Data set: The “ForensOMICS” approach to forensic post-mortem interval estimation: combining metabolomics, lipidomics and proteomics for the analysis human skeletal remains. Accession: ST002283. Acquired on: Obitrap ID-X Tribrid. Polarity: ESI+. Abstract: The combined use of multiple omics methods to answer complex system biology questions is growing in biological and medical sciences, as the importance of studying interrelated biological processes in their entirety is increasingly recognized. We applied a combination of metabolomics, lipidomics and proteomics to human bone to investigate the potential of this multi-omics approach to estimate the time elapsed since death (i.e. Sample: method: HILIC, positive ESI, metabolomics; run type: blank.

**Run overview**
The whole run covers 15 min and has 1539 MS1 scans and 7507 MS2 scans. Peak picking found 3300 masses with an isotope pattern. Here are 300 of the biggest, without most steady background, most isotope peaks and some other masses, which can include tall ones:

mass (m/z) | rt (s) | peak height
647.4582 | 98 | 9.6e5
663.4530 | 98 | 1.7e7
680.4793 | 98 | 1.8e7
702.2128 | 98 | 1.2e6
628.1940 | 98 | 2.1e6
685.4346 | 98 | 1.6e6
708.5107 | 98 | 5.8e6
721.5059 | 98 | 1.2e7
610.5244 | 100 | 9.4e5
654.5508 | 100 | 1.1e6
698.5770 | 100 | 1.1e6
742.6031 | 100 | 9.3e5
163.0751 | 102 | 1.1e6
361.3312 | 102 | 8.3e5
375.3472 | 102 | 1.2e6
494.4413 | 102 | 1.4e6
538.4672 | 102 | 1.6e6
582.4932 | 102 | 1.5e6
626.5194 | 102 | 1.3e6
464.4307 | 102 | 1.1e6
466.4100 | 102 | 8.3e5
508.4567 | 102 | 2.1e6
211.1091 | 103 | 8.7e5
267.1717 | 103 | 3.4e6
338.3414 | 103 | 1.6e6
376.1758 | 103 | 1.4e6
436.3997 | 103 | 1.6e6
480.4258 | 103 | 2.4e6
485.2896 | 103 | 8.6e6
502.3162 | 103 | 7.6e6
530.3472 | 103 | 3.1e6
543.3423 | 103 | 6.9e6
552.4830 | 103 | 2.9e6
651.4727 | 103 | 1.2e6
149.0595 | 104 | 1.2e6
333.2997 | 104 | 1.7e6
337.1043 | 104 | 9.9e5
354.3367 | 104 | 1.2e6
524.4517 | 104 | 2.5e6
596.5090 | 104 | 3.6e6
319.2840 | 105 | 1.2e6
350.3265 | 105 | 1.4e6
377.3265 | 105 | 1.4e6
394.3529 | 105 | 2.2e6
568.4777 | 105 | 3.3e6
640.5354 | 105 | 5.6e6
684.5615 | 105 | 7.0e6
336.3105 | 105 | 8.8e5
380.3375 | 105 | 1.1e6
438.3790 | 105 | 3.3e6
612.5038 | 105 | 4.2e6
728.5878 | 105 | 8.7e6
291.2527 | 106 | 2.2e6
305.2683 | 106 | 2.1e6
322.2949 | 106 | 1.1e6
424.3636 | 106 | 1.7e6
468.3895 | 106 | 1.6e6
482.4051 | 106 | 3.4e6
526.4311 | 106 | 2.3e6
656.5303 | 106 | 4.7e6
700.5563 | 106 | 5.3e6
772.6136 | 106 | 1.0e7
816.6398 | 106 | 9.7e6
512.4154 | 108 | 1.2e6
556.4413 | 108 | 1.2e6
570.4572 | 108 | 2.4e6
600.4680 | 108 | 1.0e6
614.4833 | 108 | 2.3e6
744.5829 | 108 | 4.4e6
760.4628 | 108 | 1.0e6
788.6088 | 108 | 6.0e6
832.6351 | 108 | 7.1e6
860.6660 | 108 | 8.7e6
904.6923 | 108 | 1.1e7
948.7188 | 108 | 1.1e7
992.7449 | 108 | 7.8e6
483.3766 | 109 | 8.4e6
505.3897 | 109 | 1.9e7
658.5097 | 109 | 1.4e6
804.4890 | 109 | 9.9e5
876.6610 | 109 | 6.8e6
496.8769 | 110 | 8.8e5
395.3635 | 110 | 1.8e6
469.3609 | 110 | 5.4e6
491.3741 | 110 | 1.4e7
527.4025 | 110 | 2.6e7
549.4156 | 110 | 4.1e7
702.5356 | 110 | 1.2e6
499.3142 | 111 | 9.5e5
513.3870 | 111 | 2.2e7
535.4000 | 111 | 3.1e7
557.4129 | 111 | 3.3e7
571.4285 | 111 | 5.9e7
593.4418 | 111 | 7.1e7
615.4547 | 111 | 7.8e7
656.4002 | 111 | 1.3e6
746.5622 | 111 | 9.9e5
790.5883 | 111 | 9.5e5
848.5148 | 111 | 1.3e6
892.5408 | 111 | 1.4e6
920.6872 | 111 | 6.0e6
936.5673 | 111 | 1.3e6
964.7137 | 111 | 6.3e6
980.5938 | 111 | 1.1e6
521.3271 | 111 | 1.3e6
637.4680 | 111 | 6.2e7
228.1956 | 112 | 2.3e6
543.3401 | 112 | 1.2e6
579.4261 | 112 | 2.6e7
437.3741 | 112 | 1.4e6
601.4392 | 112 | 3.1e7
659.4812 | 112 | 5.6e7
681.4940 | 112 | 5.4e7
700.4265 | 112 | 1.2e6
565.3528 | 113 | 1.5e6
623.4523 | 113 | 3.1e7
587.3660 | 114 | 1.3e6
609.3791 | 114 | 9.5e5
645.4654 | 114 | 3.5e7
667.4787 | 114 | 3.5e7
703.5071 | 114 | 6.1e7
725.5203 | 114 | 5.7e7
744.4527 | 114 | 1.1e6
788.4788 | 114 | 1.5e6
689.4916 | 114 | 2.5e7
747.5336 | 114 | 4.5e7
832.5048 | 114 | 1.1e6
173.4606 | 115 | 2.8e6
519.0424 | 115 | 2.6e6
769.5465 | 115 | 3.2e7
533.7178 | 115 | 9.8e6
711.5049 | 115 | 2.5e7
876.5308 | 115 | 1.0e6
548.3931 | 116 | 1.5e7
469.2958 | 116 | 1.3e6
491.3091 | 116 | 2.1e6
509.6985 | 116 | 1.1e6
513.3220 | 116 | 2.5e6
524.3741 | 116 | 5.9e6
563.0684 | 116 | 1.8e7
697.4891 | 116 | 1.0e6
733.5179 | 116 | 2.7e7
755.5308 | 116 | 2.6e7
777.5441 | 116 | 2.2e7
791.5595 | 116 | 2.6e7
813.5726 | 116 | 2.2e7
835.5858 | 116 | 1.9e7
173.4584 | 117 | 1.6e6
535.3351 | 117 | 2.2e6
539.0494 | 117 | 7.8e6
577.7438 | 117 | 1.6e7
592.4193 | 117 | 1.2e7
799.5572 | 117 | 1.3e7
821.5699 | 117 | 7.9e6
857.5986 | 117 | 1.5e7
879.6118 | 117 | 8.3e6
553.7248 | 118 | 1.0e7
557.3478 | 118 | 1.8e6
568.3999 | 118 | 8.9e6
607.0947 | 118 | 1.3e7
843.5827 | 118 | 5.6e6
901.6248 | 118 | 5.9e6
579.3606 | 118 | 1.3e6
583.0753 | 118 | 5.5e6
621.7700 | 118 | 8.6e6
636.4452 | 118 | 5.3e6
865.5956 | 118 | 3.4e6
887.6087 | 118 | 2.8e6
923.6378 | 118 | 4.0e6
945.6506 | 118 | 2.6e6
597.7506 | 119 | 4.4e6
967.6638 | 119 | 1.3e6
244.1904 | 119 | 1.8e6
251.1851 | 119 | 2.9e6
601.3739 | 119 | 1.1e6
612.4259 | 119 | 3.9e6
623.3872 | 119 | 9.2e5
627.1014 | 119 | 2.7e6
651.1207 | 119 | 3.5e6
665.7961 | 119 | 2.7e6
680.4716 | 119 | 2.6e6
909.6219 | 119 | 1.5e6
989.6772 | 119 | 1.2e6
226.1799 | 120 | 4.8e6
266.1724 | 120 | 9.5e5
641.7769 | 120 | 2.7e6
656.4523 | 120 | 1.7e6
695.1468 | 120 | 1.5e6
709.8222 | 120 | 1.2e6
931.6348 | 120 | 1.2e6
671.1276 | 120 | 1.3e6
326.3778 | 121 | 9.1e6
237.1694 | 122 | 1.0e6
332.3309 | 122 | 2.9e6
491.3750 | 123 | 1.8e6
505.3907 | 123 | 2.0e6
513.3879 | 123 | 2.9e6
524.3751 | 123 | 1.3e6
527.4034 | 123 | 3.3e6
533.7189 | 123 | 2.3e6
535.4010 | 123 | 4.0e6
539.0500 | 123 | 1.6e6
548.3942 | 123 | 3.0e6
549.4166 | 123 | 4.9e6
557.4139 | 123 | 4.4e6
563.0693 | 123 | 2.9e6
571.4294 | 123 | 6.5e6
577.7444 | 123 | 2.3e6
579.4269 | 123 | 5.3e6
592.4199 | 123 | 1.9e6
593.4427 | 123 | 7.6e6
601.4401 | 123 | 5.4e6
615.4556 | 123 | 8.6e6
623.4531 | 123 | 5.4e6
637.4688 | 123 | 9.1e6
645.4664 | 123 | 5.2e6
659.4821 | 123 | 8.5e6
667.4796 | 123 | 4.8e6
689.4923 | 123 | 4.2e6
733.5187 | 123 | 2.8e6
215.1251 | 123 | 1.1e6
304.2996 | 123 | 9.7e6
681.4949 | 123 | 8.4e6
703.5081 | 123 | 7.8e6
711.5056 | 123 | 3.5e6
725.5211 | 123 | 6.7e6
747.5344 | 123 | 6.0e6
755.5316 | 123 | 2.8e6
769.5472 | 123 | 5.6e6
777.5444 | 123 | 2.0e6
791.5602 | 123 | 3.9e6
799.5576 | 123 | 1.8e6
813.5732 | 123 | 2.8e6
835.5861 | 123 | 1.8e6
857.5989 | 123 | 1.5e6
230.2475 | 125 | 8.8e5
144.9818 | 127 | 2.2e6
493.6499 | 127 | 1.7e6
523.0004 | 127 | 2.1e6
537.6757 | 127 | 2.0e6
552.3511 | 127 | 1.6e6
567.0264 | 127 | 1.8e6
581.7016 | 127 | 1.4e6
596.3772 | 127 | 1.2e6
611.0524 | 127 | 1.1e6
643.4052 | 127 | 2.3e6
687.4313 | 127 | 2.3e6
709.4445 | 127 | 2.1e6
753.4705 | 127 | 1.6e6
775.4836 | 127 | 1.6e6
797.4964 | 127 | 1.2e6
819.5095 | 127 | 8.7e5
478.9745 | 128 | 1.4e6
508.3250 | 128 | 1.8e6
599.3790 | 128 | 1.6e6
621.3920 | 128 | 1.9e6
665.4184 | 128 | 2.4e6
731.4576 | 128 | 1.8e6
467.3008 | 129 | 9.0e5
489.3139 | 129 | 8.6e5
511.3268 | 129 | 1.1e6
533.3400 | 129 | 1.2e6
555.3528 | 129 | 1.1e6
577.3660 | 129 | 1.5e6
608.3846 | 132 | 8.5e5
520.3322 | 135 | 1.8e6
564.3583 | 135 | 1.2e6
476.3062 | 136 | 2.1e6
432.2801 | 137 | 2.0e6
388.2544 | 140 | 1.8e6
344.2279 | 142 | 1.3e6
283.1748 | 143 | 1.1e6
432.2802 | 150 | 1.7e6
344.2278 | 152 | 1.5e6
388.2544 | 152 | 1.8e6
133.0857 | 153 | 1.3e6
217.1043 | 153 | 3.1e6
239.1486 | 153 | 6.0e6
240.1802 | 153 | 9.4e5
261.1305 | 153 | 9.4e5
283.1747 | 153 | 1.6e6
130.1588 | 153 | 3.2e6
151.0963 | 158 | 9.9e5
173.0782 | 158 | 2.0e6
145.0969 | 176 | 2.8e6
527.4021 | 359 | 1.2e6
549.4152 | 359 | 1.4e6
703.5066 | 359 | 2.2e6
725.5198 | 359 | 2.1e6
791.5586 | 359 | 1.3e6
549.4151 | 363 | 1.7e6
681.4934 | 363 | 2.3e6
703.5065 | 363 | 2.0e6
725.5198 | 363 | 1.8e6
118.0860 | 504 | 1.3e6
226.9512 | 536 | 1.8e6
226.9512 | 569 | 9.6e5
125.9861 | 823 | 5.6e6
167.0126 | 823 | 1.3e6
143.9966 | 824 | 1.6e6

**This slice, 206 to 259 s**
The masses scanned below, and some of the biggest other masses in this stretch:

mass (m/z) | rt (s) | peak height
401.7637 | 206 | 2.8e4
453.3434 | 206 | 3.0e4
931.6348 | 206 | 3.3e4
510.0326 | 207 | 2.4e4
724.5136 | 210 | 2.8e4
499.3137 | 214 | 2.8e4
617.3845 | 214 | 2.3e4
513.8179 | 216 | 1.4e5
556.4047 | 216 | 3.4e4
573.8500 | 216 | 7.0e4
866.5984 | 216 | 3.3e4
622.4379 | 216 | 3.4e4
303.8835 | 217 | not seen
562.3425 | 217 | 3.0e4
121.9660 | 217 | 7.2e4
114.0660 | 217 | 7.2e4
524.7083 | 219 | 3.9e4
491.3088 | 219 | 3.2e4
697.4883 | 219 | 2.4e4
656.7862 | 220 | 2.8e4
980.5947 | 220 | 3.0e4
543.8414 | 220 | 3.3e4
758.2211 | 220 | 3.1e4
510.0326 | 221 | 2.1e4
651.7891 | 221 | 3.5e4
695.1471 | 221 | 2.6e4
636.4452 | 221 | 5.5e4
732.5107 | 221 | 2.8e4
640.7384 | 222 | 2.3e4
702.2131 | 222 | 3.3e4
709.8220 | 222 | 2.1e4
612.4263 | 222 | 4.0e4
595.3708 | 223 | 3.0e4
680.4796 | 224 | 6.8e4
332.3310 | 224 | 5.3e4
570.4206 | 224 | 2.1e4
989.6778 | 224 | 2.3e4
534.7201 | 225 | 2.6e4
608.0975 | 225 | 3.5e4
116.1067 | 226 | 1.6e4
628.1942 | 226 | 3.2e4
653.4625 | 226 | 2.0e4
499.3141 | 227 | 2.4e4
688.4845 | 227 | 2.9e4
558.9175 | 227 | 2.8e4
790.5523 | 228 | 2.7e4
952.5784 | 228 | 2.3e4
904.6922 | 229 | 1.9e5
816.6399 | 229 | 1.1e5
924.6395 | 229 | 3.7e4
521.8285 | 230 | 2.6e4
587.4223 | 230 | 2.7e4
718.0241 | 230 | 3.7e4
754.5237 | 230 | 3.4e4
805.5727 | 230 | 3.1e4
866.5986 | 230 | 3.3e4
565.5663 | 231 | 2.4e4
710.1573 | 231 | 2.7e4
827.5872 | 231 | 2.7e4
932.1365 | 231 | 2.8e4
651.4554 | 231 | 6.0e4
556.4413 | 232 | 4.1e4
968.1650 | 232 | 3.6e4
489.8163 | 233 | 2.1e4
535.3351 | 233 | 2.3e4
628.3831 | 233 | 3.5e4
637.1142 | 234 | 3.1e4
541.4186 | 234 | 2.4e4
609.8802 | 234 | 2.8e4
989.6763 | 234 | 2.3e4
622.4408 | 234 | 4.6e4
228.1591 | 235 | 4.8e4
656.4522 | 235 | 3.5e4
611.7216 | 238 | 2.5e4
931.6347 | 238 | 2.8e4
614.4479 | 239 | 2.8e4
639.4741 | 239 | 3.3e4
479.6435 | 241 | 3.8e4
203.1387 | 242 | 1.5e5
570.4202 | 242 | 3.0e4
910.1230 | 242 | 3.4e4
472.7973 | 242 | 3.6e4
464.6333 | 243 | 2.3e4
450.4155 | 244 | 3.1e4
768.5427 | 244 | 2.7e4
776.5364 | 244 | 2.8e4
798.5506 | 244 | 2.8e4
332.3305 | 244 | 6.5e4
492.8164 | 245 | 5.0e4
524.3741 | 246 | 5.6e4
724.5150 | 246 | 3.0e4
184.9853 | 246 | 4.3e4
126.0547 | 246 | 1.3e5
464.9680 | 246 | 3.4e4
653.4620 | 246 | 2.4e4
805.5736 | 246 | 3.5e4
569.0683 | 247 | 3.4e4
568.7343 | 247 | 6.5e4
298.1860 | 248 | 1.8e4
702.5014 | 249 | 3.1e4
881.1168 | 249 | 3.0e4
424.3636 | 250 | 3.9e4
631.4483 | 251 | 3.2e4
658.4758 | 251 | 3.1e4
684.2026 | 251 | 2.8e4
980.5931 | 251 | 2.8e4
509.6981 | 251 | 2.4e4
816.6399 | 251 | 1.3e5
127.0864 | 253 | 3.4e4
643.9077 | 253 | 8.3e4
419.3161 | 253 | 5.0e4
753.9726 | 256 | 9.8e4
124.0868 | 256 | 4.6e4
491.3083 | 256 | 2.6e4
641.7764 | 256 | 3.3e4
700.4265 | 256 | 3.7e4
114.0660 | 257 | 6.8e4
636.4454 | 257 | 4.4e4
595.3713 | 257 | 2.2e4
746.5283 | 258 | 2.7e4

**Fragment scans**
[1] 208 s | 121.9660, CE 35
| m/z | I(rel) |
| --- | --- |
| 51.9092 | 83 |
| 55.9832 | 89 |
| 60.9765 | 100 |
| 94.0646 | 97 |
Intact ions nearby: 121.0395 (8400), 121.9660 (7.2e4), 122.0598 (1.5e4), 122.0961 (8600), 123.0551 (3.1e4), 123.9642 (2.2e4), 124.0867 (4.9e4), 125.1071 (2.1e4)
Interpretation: Reads as inorganic or metal-containing ion. (p = 0.65)

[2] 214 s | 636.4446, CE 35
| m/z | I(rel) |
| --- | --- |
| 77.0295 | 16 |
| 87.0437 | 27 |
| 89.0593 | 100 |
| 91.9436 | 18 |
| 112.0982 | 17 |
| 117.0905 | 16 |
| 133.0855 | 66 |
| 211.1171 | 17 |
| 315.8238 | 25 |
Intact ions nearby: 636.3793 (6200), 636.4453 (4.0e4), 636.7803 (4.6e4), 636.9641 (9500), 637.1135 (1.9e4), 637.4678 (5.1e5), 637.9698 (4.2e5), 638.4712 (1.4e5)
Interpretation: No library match. No formula scored well. The spectrum may be mixed.

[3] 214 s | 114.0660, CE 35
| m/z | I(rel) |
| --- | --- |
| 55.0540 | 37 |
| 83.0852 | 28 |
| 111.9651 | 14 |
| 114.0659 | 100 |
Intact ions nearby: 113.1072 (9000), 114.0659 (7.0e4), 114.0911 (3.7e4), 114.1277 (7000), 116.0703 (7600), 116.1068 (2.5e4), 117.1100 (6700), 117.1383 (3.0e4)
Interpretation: Best ion formula, uncertain: C4H8N3O+.

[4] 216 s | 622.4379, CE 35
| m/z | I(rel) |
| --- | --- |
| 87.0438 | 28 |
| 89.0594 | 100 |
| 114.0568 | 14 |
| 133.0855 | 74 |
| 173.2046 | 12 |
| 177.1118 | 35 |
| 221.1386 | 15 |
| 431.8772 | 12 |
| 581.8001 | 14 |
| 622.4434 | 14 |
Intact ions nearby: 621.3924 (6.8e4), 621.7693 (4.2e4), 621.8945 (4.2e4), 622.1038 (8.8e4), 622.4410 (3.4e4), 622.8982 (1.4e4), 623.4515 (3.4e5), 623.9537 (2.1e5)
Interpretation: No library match. No formula scored well. The spectrum may be mixed.

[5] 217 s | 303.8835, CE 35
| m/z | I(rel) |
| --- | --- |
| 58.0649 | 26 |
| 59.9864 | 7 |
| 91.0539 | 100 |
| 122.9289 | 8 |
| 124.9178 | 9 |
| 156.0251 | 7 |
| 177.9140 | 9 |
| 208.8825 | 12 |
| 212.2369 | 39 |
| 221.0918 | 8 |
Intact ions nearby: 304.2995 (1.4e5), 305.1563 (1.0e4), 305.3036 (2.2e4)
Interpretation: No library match. No formula scored well.

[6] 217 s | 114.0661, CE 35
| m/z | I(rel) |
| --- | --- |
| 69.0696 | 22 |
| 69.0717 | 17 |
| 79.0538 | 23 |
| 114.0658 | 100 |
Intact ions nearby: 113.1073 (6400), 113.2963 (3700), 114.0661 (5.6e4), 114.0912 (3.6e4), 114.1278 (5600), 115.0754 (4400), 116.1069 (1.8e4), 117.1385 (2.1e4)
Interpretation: Ion formula C4H8N3O+; adduct and structure open. A better scan would help confirm this.

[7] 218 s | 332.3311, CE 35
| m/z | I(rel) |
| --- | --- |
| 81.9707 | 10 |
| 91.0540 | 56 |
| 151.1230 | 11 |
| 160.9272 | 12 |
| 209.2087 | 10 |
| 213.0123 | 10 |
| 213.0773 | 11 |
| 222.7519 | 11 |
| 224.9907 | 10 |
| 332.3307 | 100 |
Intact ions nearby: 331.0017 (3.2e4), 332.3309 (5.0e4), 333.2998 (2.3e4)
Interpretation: Ion formula C23H42N+; adduct and structure open. A better scan would help confirm this.

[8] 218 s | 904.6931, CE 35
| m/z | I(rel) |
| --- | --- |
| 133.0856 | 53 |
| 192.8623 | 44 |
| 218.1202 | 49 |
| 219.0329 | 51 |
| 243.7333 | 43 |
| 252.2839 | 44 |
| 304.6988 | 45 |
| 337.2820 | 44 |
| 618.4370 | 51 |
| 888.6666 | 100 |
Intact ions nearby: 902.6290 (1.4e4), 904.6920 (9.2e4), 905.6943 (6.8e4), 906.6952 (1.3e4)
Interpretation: Best ion formula, uncertain: C46H98NO15+. A better scan would help confirm this. Much of the strong signal is not assigned to this ion.

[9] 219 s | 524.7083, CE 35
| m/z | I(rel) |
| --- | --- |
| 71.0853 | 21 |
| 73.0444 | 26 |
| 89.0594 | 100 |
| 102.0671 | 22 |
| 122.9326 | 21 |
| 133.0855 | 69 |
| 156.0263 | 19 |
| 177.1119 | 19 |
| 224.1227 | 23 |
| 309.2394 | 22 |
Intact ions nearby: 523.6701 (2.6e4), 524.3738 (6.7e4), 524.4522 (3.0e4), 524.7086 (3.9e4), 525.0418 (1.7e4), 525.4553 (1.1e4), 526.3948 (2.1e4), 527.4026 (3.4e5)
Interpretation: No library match. No formula scored well. The spectrum may be mixed.

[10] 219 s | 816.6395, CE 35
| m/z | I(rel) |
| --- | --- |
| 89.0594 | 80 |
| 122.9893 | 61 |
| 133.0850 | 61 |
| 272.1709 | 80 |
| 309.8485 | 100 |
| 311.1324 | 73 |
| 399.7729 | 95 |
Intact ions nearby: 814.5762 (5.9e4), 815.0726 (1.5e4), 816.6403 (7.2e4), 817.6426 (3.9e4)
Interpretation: Ion formula C42H90NO13+; adduct and structure open. A better scan would help confirm this. Much of the strong signal is not assigned to this ion.

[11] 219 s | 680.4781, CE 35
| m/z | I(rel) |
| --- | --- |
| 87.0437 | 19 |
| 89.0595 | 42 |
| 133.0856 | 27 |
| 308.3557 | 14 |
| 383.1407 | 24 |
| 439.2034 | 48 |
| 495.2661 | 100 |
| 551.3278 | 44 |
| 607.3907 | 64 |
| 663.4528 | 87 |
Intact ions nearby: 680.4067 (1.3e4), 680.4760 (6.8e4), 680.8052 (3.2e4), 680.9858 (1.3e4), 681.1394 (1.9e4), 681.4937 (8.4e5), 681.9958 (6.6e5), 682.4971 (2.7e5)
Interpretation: C42H67NO4P+; most likely C42H63O4P as [M+NH4]+. No structure assigned. (p = 0.87).
Annotated peaks:
  383.1407 = C22H24O4P+
  439.2034 = C26H32O4P+
  495.2661 = C30H40O4P+
  551.3278 = C34H48O4P+
  607.3907 = C38H56O4P+ (C4H11N lost)
  663.4528 = C42H64O4P+ (NH3 lost)

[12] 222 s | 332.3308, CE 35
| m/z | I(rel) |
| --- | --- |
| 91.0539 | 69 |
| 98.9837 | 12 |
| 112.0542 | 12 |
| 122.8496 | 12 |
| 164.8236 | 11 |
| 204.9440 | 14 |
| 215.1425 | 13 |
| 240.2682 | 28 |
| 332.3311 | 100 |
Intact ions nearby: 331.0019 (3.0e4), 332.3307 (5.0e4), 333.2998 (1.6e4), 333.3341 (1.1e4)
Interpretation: [M]+ of C23H42N; a weak lead is Benzyl-dimethyl-tetradecylammonium, CCCCCCCCCCCCCC[N+](C)(C)Cc1ccccc1 or something close to it. (p = 0.56). Class: Benzene and substituted derivatives.
Annotated peaks:
  91.0539 = C7H7+
  240.2682 = C16H34N+ (C7H8 lost)
  332.3311 = precursor

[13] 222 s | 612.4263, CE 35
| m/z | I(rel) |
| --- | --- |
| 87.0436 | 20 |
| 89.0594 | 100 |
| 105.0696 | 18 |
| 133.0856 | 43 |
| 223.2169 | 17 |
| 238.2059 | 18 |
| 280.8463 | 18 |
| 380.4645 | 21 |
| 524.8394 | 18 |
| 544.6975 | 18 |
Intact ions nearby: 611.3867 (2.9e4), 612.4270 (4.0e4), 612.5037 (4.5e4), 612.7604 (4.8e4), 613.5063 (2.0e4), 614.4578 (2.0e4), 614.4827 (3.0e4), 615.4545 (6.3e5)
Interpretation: C32H63NNaO6S+; most likely C32H63NO6S as [M+Na]+. No structure assigned. This ion alone may not settle the call. (p = 0.89) The spectrum may be mixed.
Annotated peaks:
  87.0436 = C4H7O2+
  105.0696 = C8H9+

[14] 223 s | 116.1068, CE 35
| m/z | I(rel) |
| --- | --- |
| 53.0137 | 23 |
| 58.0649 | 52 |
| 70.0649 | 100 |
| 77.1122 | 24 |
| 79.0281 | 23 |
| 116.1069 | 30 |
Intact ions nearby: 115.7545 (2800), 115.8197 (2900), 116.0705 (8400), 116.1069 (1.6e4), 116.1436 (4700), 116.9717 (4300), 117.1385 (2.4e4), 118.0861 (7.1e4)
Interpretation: Ion formula C6H14NO+; adduct and structure open. (p = 0.99).
Annotated peaks:
  58.0649 = C3H8N+ (C3H6O lost)
  70.0649 = C4H8N+ (C2H6O lost)
  116.1069 = precursor

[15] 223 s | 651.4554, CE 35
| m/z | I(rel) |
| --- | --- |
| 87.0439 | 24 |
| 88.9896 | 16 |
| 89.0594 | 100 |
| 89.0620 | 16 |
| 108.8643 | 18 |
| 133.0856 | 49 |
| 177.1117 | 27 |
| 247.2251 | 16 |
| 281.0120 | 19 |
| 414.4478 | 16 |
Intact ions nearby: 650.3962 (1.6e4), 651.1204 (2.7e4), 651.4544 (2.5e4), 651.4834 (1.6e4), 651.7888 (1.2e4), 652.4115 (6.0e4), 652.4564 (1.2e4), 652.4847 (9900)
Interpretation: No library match. No formula scored well. The spectrum may be mixed.

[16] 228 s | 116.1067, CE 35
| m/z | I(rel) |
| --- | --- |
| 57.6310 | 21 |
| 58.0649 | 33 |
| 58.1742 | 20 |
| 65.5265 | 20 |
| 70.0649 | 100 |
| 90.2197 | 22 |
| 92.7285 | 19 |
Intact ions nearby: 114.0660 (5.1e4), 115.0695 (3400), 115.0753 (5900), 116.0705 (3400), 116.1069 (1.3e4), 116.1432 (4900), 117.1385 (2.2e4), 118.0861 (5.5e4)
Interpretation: Ion formula C6H14NO+; adduct and structure open. (p = 1.00).
Annotated peaks:
  58.0649 = C3H8N+ (C3H6O lost)
  70.0649 = C4H8N+ (C2H6O lost)

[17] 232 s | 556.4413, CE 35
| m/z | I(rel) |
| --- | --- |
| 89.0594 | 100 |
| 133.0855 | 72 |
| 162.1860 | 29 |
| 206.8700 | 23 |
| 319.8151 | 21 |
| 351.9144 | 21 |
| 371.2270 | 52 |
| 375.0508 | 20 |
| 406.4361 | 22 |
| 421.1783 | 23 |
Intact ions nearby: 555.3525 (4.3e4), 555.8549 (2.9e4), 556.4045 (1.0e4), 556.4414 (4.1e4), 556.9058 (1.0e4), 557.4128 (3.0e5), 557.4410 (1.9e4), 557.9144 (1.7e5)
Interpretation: Best ion formula, uncertain: C28H62NO9+. (p = 0.65) The spectrum may be mixed.
Annotated peaks:
  89.0594 = C4H9O2+
  133.0855 = C6H13O3+
  371.2270 = C16H35O9+
Possible structures for C28H58O9 [M+NH4]+ (probability):
  Octaethylene glycol monododecyl ether, CCCCCCCCCCCCOCCOCCOCCOCCOCCOCCOCCOCCO (0.49)
  none of these (0.51)

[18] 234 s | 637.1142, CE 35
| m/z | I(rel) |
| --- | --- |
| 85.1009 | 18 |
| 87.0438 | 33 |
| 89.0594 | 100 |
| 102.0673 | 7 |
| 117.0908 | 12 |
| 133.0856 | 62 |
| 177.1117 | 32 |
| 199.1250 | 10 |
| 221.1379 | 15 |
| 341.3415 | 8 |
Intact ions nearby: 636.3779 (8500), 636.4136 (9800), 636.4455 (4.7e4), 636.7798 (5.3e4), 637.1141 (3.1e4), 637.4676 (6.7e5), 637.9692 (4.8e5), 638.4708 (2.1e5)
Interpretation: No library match. Formula candidates: C24H30O18P+, score 0.15. The spectrum may be mixed.

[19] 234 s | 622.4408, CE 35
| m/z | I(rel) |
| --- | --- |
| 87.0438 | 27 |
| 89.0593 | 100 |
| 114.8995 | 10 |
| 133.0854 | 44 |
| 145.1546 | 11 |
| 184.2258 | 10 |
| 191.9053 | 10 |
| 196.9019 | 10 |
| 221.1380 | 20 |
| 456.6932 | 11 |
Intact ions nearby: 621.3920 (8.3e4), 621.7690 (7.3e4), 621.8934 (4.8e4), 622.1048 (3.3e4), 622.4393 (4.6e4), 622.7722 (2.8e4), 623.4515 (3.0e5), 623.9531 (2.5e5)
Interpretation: Best ion formula, uncertain: C32H62NO10+. What was isolated is the M+2 isotope of that ion. (p = 0.54) The spectrum may be mixed.

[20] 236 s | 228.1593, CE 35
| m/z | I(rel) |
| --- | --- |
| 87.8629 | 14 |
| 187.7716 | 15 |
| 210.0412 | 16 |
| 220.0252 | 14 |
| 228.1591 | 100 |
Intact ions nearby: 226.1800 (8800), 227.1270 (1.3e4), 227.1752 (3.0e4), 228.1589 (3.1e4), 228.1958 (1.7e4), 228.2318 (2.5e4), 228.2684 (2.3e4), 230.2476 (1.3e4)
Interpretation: Ion formula C12H22NO3+; adduct and structure open. A better scan would help confirm this. The spectrum may be mixed.

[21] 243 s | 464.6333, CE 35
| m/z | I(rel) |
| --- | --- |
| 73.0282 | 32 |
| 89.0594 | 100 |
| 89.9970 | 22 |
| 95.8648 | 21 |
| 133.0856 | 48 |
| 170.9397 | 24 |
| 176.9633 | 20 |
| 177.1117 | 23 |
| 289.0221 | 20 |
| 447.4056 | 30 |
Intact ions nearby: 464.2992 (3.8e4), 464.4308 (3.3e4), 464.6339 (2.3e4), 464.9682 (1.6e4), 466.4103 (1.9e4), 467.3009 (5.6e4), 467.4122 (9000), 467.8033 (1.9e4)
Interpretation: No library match. No formula scored well. The spectrum may be mixed.

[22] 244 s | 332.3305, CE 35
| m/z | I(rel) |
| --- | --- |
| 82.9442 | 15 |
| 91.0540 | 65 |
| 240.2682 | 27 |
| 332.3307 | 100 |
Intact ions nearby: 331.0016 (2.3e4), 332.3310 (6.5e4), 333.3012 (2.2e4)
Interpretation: [M]+ of C23H42N; a weak lead is Benzyl-dimethyl-tetradecylammonium, CCCCCCCCCCCCCC[N+](C)(C)Cc1ccccc1 or something close to it. (p = 0.67). Class: Benzene and substituted derivatives.
Annotated peaks:
  91.0540 = C7H7+
  240.2682 = C16H34N+ (C7H8 lost)
  332.3307 = precursor
Possible structures (probability):
  Benzyl-dimethyl-tetradecylammonium, CCCCCCCCCCCCCC[N+](C)(C)Cc1ccccc1 as [M]+ (0.32)
  Piptamine(antibiotic), CCCCCCCCCCCCCCCN(C)Cc1ccccc1 as [M+H]+ (0.04)
  N-benzyl-14-methylpentadecan-1-amine, CC(C)CCCCCCCCCCCCCNCc1ccccc1 as [M+H]+ (0.03)
  none of these (0.61)

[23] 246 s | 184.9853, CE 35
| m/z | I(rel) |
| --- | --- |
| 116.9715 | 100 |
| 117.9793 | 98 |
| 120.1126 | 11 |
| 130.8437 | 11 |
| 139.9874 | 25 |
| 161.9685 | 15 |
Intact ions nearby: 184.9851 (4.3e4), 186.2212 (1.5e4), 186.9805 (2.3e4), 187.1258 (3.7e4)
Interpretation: Reads as inorganic or metal-containing ion. (p = 0.80)

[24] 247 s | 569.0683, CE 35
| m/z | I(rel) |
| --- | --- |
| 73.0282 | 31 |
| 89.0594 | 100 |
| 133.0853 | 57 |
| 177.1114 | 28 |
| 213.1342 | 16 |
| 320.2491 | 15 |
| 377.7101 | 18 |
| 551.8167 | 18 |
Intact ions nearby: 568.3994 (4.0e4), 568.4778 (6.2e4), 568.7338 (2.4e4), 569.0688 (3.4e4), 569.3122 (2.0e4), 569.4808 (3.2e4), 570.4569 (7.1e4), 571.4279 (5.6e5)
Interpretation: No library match. No formula scored well. The spectrum may be mixed.

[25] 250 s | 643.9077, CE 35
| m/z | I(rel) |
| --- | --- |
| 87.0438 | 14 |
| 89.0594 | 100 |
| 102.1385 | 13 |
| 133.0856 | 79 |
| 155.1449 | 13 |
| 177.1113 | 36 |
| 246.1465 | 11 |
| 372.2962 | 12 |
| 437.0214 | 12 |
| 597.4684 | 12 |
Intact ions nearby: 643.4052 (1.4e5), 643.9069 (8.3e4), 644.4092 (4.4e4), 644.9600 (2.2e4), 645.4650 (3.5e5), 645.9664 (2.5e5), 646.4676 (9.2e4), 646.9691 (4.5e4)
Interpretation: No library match. No formula scored well. The spectrum may be mixed.

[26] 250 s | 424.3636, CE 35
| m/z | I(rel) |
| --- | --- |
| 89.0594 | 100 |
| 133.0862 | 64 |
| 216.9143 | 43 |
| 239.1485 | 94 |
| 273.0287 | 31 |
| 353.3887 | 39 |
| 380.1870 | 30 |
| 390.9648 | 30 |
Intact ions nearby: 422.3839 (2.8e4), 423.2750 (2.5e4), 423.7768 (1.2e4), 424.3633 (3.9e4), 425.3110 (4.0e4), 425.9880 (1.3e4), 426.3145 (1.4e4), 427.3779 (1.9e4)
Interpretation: [M+NH4]+ of C22H46O6; a weak lead is Laureth-5, CCCCCCCCCCCCOCCOCCOCCOCCOCCO or something close to it. (p = 0.51).
Annotated peaks:
  239.1485 = C10H23O6+

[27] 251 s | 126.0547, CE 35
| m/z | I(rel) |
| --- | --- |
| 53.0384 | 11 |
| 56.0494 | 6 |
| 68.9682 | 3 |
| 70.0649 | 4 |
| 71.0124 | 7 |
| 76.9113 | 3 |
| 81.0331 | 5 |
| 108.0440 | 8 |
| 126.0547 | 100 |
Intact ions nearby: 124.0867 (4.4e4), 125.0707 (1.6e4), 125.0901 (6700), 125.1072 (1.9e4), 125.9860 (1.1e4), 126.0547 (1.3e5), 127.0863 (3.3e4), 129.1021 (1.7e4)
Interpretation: Ion formula C6H8NO2+; adduct and structure open. (p = 1.00).
Annotated peaks:
  53.0384 = C4H5+ (C2H3NO2 lost)
  56.0494 = C3H6N+ (C3H2O2 lost)
  70.0649 = C4H8N+ (C2O2 lost)
  71.0124 = C3H3O2+ (C3H5N lost)
  81.0331 = C5H5O+ (CH3NO lost)
  108.0440 = C6H6NO+ (H2O lost)
  126.0547 = precursor

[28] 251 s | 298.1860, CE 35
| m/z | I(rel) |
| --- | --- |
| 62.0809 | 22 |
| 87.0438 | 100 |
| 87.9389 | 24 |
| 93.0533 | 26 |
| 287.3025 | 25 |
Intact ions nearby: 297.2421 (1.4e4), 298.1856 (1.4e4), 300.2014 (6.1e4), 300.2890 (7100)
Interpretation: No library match. Formula candidates: C12H28NO7+, score 0.13.

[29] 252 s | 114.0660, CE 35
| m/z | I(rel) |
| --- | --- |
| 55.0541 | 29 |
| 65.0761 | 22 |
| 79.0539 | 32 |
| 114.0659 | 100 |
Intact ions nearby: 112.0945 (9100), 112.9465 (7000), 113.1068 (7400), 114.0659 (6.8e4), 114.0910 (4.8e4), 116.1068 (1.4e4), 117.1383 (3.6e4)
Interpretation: Ion formula C4H8N3O+; adduct and structure open. A better scan would help confirm this.

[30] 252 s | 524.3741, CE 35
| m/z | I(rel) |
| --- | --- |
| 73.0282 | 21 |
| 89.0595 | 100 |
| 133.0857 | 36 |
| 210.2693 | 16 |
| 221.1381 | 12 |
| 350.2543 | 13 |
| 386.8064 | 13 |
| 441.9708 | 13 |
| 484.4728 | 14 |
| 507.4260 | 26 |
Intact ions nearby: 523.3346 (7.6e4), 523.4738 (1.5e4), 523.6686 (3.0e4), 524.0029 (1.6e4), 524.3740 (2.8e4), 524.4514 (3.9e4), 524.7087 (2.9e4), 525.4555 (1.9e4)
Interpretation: Ion formula C26H55NO7P+; adduct and structure open. A better scan would help confirm this. (p = 0.97) The spectrum may be mixed.
Annotated peaks:
  73.0282 = C3H5O2+

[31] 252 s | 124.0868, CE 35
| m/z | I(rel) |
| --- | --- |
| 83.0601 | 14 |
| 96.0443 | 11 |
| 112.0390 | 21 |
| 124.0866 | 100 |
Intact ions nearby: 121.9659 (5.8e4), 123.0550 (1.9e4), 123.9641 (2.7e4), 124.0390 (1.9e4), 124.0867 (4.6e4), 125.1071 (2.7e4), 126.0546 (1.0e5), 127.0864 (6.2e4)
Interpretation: Ion formula C6H10N3+; adduct and structure open. A better scan would help confirm this.

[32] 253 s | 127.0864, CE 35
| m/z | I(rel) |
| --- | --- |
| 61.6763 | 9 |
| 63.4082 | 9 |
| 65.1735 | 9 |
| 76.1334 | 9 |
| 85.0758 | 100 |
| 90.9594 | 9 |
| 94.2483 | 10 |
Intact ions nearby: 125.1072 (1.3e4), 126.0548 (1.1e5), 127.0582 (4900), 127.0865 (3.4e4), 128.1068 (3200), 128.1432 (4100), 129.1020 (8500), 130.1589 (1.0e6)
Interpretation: C6H11N2O+; most likely C6H10N2O as [M+H]+. No structure assigned. (p = 0.88).
Annotated peaks:
  85.0758 = C4H9N2+ (C2H2O lost)

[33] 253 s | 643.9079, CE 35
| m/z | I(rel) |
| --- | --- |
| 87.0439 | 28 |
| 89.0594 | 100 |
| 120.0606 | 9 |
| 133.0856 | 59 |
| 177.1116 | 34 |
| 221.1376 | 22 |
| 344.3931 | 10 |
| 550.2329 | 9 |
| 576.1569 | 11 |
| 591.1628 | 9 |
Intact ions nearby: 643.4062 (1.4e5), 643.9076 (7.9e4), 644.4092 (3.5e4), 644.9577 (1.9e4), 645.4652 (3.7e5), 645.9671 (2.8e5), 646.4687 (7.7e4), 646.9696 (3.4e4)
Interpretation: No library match. No formula scored well. The spectrum may be mixed.

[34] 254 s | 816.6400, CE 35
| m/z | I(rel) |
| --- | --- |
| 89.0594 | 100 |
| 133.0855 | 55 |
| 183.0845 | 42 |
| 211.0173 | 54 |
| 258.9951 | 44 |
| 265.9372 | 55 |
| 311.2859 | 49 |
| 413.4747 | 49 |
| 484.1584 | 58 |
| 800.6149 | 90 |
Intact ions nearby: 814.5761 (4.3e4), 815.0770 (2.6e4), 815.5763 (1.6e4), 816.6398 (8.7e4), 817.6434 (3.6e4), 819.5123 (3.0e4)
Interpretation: Best ion formula, uncertain: C42H90NO13+. A better scan would help confirm this.

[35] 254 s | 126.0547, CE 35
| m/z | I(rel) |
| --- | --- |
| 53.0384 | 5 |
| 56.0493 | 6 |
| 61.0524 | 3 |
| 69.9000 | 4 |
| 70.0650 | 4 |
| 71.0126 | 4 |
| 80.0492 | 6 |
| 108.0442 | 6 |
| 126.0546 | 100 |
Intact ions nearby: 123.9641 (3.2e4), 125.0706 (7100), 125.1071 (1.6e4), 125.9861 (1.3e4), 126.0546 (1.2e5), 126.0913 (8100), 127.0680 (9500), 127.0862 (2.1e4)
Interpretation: Ion formula C6H8NO2+; adduct and structure open. (p = 1.00).
Annotated peaks:
  53.0384 = C4H5+ (C2H3NO2 lost)
  56.0493 = C3H6N+ (C3H2O2 lost)
  70.0650 = C4H8N+ (C2O2 lost)
  71.0126 = C3H3O2+ (C3H5N lost)
  80.0492 = C5H6N+ (CH2O2 lost)
  108.0442 = C6H6NO+ (H2O lost)
  126.0546 = precursor

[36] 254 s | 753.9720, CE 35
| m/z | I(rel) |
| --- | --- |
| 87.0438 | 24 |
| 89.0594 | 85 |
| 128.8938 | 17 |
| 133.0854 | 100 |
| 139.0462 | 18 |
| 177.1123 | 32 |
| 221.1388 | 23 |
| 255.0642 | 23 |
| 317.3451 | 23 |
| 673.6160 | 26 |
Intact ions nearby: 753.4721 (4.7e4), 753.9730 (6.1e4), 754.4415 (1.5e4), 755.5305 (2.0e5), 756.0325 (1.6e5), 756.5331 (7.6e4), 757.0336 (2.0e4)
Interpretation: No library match. No formula scored well. The spectrum may be mixed.

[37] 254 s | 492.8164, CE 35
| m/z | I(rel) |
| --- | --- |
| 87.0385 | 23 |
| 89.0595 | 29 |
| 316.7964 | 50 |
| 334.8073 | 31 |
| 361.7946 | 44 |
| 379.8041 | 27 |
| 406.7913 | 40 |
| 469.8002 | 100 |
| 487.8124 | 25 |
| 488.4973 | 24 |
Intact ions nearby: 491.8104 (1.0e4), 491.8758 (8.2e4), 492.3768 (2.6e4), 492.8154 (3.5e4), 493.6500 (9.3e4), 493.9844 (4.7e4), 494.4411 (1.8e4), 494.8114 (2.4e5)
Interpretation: Reads as inorganic or metal-containing ion. (p = 0.80)

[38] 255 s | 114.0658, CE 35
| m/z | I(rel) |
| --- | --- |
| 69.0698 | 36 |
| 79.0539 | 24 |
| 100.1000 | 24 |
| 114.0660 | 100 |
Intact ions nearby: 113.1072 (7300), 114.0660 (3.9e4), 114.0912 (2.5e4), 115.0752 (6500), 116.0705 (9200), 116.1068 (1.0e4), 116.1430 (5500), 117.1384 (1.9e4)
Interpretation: Ion formula C4H8N3O+; adduct and structure open. A better scan would help confirm this.

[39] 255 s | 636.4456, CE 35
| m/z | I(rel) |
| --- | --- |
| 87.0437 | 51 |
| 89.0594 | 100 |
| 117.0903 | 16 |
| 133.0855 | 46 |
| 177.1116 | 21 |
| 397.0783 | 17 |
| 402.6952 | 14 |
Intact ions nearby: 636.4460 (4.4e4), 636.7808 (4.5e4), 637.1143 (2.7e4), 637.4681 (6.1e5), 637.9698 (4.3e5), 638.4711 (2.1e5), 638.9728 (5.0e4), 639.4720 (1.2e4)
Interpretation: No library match. Formula candidates: C36H62NO8+, score 0.21. The spectrum may be mixed.

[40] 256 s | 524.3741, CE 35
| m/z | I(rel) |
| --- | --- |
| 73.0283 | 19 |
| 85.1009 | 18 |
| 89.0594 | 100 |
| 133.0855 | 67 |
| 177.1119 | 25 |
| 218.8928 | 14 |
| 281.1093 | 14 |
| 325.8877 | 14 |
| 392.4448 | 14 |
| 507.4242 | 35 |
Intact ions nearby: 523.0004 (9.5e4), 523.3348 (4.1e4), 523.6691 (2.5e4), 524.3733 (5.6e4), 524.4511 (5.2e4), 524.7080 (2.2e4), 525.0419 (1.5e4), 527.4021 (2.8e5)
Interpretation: Ion formula C26H55NO7P+; adduct and structure open. A better scan would help confirm this. (p = 0.93) The spectrum may be mixed.
Annotated peaks:
  73.0283 = C3H5O2+
  85.1009 = C6H13+

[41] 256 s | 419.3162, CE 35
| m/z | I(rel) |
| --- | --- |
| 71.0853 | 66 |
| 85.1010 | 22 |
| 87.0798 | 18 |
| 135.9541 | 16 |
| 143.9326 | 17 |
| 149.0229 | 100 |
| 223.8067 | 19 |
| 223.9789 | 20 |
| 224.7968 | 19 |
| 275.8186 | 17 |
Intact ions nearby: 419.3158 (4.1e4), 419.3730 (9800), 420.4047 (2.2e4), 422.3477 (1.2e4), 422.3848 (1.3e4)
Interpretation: Ion formula C26H43O4+; adduct and structure open. (p = 0.95).
Annotated peaks:
  71.0853 = C5H11+
  85.1010 = C6H13+
  87.0798 = C5H11O+
  149.0229 = C8H5O3+
Possible structures for C26H42O4 [M+H]+ (probability):
  Maxacalcitol, C=C1C(=CC=C2CCCC3(C)C2CCC3C(C)OCCC(C)(C)O)CC(O)CC1O (0.26)
  Octyl decyl phthalate, CCCCCCCCCCOC(=O)c1ccccc1C(=O)OCCCCCCCC (0.03)
  none of these (0.71)

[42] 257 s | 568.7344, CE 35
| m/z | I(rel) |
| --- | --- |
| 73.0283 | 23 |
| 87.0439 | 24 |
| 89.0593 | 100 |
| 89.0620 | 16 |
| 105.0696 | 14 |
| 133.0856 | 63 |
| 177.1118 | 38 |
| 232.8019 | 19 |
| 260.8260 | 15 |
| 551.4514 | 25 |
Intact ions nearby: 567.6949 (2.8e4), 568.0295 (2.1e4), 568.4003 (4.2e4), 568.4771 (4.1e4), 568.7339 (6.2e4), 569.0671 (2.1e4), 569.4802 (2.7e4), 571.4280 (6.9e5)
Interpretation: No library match. No formula scored well. The spectrum may be mixed.

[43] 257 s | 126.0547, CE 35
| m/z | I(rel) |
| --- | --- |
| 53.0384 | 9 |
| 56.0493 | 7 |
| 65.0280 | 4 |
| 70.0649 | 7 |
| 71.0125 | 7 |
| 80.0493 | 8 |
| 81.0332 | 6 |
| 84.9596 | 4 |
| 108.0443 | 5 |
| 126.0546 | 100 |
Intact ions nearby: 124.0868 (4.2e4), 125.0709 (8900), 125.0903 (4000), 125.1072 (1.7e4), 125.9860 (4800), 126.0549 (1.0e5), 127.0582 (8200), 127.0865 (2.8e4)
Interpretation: C6H8NO2+; most likely C6H7NO2 as [M+H]+. No structure assigned. (p = 0.95).
Annotated peaks:
  53.0384 = C4H5+ (C2H3NO2 lost)
  56.0493 = C3H6N+ (C3H2O2 lost)
  70.0649 = C4H8N+ (C2O2 lost)
  71.0125 = C3H3O2+ (C3H5N lost)
  80.0493 = C5H6N+ (CH2O2 lost)
  81.0332 = C5H5O+ (CH3NO lost)
  108.0443 = C6H6NO+ (H2O lost)
  126.0546 = precursor
Possible structures for C6H7NO2 [M+H]+ (probability):
  2-methyl-4H-1,4-oxazepin-5-one, CC1=CNC(=O)C=CO1 (0.06)
  Cc1c[nH]c(=O)cc1O (0.04)
  4-hydroxy-3-methyl-1H-pyridin-2-one, Cc1c(O)cc[nH]c1=O (0.03)
  none of these (0.87)

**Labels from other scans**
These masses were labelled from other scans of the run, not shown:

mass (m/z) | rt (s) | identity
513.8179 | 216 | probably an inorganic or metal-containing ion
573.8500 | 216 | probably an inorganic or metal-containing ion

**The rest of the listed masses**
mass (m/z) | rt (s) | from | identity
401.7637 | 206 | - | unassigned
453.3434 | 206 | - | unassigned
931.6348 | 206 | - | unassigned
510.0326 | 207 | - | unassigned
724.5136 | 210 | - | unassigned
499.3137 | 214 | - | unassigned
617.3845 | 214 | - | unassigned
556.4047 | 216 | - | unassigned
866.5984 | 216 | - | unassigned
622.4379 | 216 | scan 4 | unassigned
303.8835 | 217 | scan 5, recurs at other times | unassigned (perhaps background, or a peak's tail)
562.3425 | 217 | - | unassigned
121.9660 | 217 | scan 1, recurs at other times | probably an inorganic or metal-containing ion (perhaps background, or a peak's tail)
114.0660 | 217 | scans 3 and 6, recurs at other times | tentatively C4H8N3O+ (perhaps background, or a peak's tail)
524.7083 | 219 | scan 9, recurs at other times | unassigned (perhaps background, or a peak's tail)
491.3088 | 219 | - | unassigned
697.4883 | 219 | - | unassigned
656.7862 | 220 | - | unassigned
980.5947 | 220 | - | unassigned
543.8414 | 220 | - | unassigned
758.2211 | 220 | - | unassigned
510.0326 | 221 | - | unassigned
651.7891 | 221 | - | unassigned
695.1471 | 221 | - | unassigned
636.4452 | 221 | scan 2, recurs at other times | unassigned (perhaps background, or a peak's tail)
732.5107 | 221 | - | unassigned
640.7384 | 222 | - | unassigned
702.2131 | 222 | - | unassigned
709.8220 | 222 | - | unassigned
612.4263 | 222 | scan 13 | probably C32H63NO6S [M+Na]+ (the spectrum may be mixed)
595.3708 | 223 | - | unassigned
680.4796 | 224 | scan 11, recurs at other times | probably C42H63O4P [M+NH4]+ (perhaps background, or a peak's tail)
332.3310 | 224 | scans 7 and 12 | tentatively Benzyl-dimethyl-tetradecylammonium or an isomer, C23H42N [M]+, usually a lab contaminant
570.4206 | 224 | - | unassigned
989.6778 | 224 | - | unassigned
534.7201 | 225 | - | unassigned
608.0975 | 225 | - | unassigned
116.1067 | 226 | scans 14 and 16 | C6H14NO+
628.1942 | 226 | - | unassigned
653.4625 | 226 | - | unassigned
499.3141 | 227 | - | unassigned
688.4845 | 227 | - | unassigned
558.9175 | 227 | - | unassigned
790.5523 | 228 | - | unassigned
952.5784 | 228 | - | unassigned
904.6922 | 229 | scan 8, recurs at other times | tentatively C46H98NO15+ (the spectrum may be mixed) (perhaps background, or a peak's tail)
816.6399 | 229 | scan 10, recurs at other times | probably C42H90NO13+ (the spectrum may be mixed) (perhaps background, or a peak's tail)
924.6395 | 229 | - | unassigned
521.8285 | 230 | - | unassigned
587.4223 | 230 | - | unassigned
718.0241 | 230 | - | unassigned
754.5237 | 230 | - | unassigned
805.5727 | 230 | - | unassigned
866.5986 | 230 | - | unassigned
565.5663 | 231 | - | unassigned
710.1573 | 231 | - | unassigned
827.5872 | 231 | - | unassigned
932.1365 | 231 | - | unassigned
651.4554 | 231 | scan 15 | unassigned
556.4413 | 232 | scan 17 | tentatively C28H62NO9+ (the spectrum may be mixed)
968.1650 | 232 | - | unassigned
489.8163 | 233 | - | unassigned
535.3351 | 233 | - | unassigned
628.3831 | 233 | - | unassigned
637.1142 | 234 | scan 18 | unassigned
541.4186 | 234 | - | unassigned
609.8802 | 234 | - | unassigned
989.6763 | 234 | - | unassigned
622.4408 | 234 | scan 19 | perhaps an isotope peak of C32H62NO10+
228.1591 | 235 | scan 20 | probably C12H22NO3+ (the spectrum may be mixed)
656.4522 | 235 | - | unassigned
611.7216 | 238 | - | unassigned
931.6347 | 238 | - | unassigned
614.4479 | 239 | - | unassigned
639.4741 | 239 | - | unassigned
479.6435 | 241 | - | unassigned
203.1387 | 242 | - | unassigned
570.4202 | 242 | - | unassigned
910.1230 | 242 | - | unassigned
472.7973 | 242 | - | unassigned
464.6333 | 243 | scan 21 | unassigned
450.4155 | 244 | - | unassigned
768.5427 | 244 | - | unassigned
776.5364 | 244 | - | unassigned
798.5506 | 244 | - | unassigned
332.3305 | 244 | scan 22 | tentatively Benzyl-dimethyl-tetradecylammonium or an isomer, C23H42N [M]+, usually a lab contaminant
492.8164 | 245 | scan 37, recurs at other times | probably an inorganic or metal-containing ion (perhaps background, or a peak's tail)
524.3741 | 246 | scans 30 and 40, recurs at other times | probably C26H55NO7P+ (the spectrum may be mixed) (perhaps background, or a peak's tail)
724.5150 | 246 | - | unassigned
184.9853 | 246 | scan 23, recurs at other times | probably an inorganic or metal-containing ion (perhaps background, or a peak's tail)
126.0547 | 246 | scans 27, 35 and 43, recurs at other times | probably C6H7NO2 [M+H]+ (perhaps background, or a peak's tail)
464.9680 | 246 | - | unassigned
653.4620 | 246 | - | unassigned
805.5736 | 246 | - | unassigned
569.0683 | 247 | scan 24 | unassigned
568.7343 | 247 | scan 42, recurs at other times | unassigned (perhaps background, or a peak's tail)
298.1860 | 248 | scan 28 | unassigned
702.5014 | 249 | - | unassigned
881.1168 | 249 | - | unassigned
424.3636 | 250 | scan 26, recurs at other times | tentatively Laureth-5 or an isomer, C22H46O6 [M+NH4]+, usually a lab contaminant (perhaps background, or a peak's tail)
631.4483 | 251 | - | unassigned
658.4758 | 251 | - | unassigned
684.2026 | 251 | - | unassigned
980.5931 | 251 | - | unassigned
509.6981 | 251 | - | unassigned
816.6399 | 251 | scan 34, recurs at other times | tentatively C42H90NO13+ (perhaps background, or a peak's tail)
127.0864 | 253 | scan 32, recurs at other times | probably C6H10N2O [M+H]+ (perhaps background, or a peak's tail)
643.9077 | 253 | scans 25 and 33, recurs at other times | unassigned (perhaps background, or a peak's tail)
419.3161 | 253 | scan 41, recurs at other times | C26H43O4+ (perhaps background, or a peak's tail)
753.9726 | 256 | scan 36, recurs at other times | unassigned (perhaps background, or a peak's tail)
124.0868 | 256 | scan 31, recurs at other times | probably C6H10N3+ (perhaps background, or a peak's tail)
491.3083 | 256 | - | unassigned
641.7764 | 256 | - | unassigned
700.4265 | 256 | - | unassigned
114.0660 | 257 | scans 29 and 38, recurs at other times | probably C4H8N3O+ (perhaps background, or a peak's tail)
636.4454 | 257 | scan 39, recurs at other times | unassigned (perhaps background, or a peak's tail)
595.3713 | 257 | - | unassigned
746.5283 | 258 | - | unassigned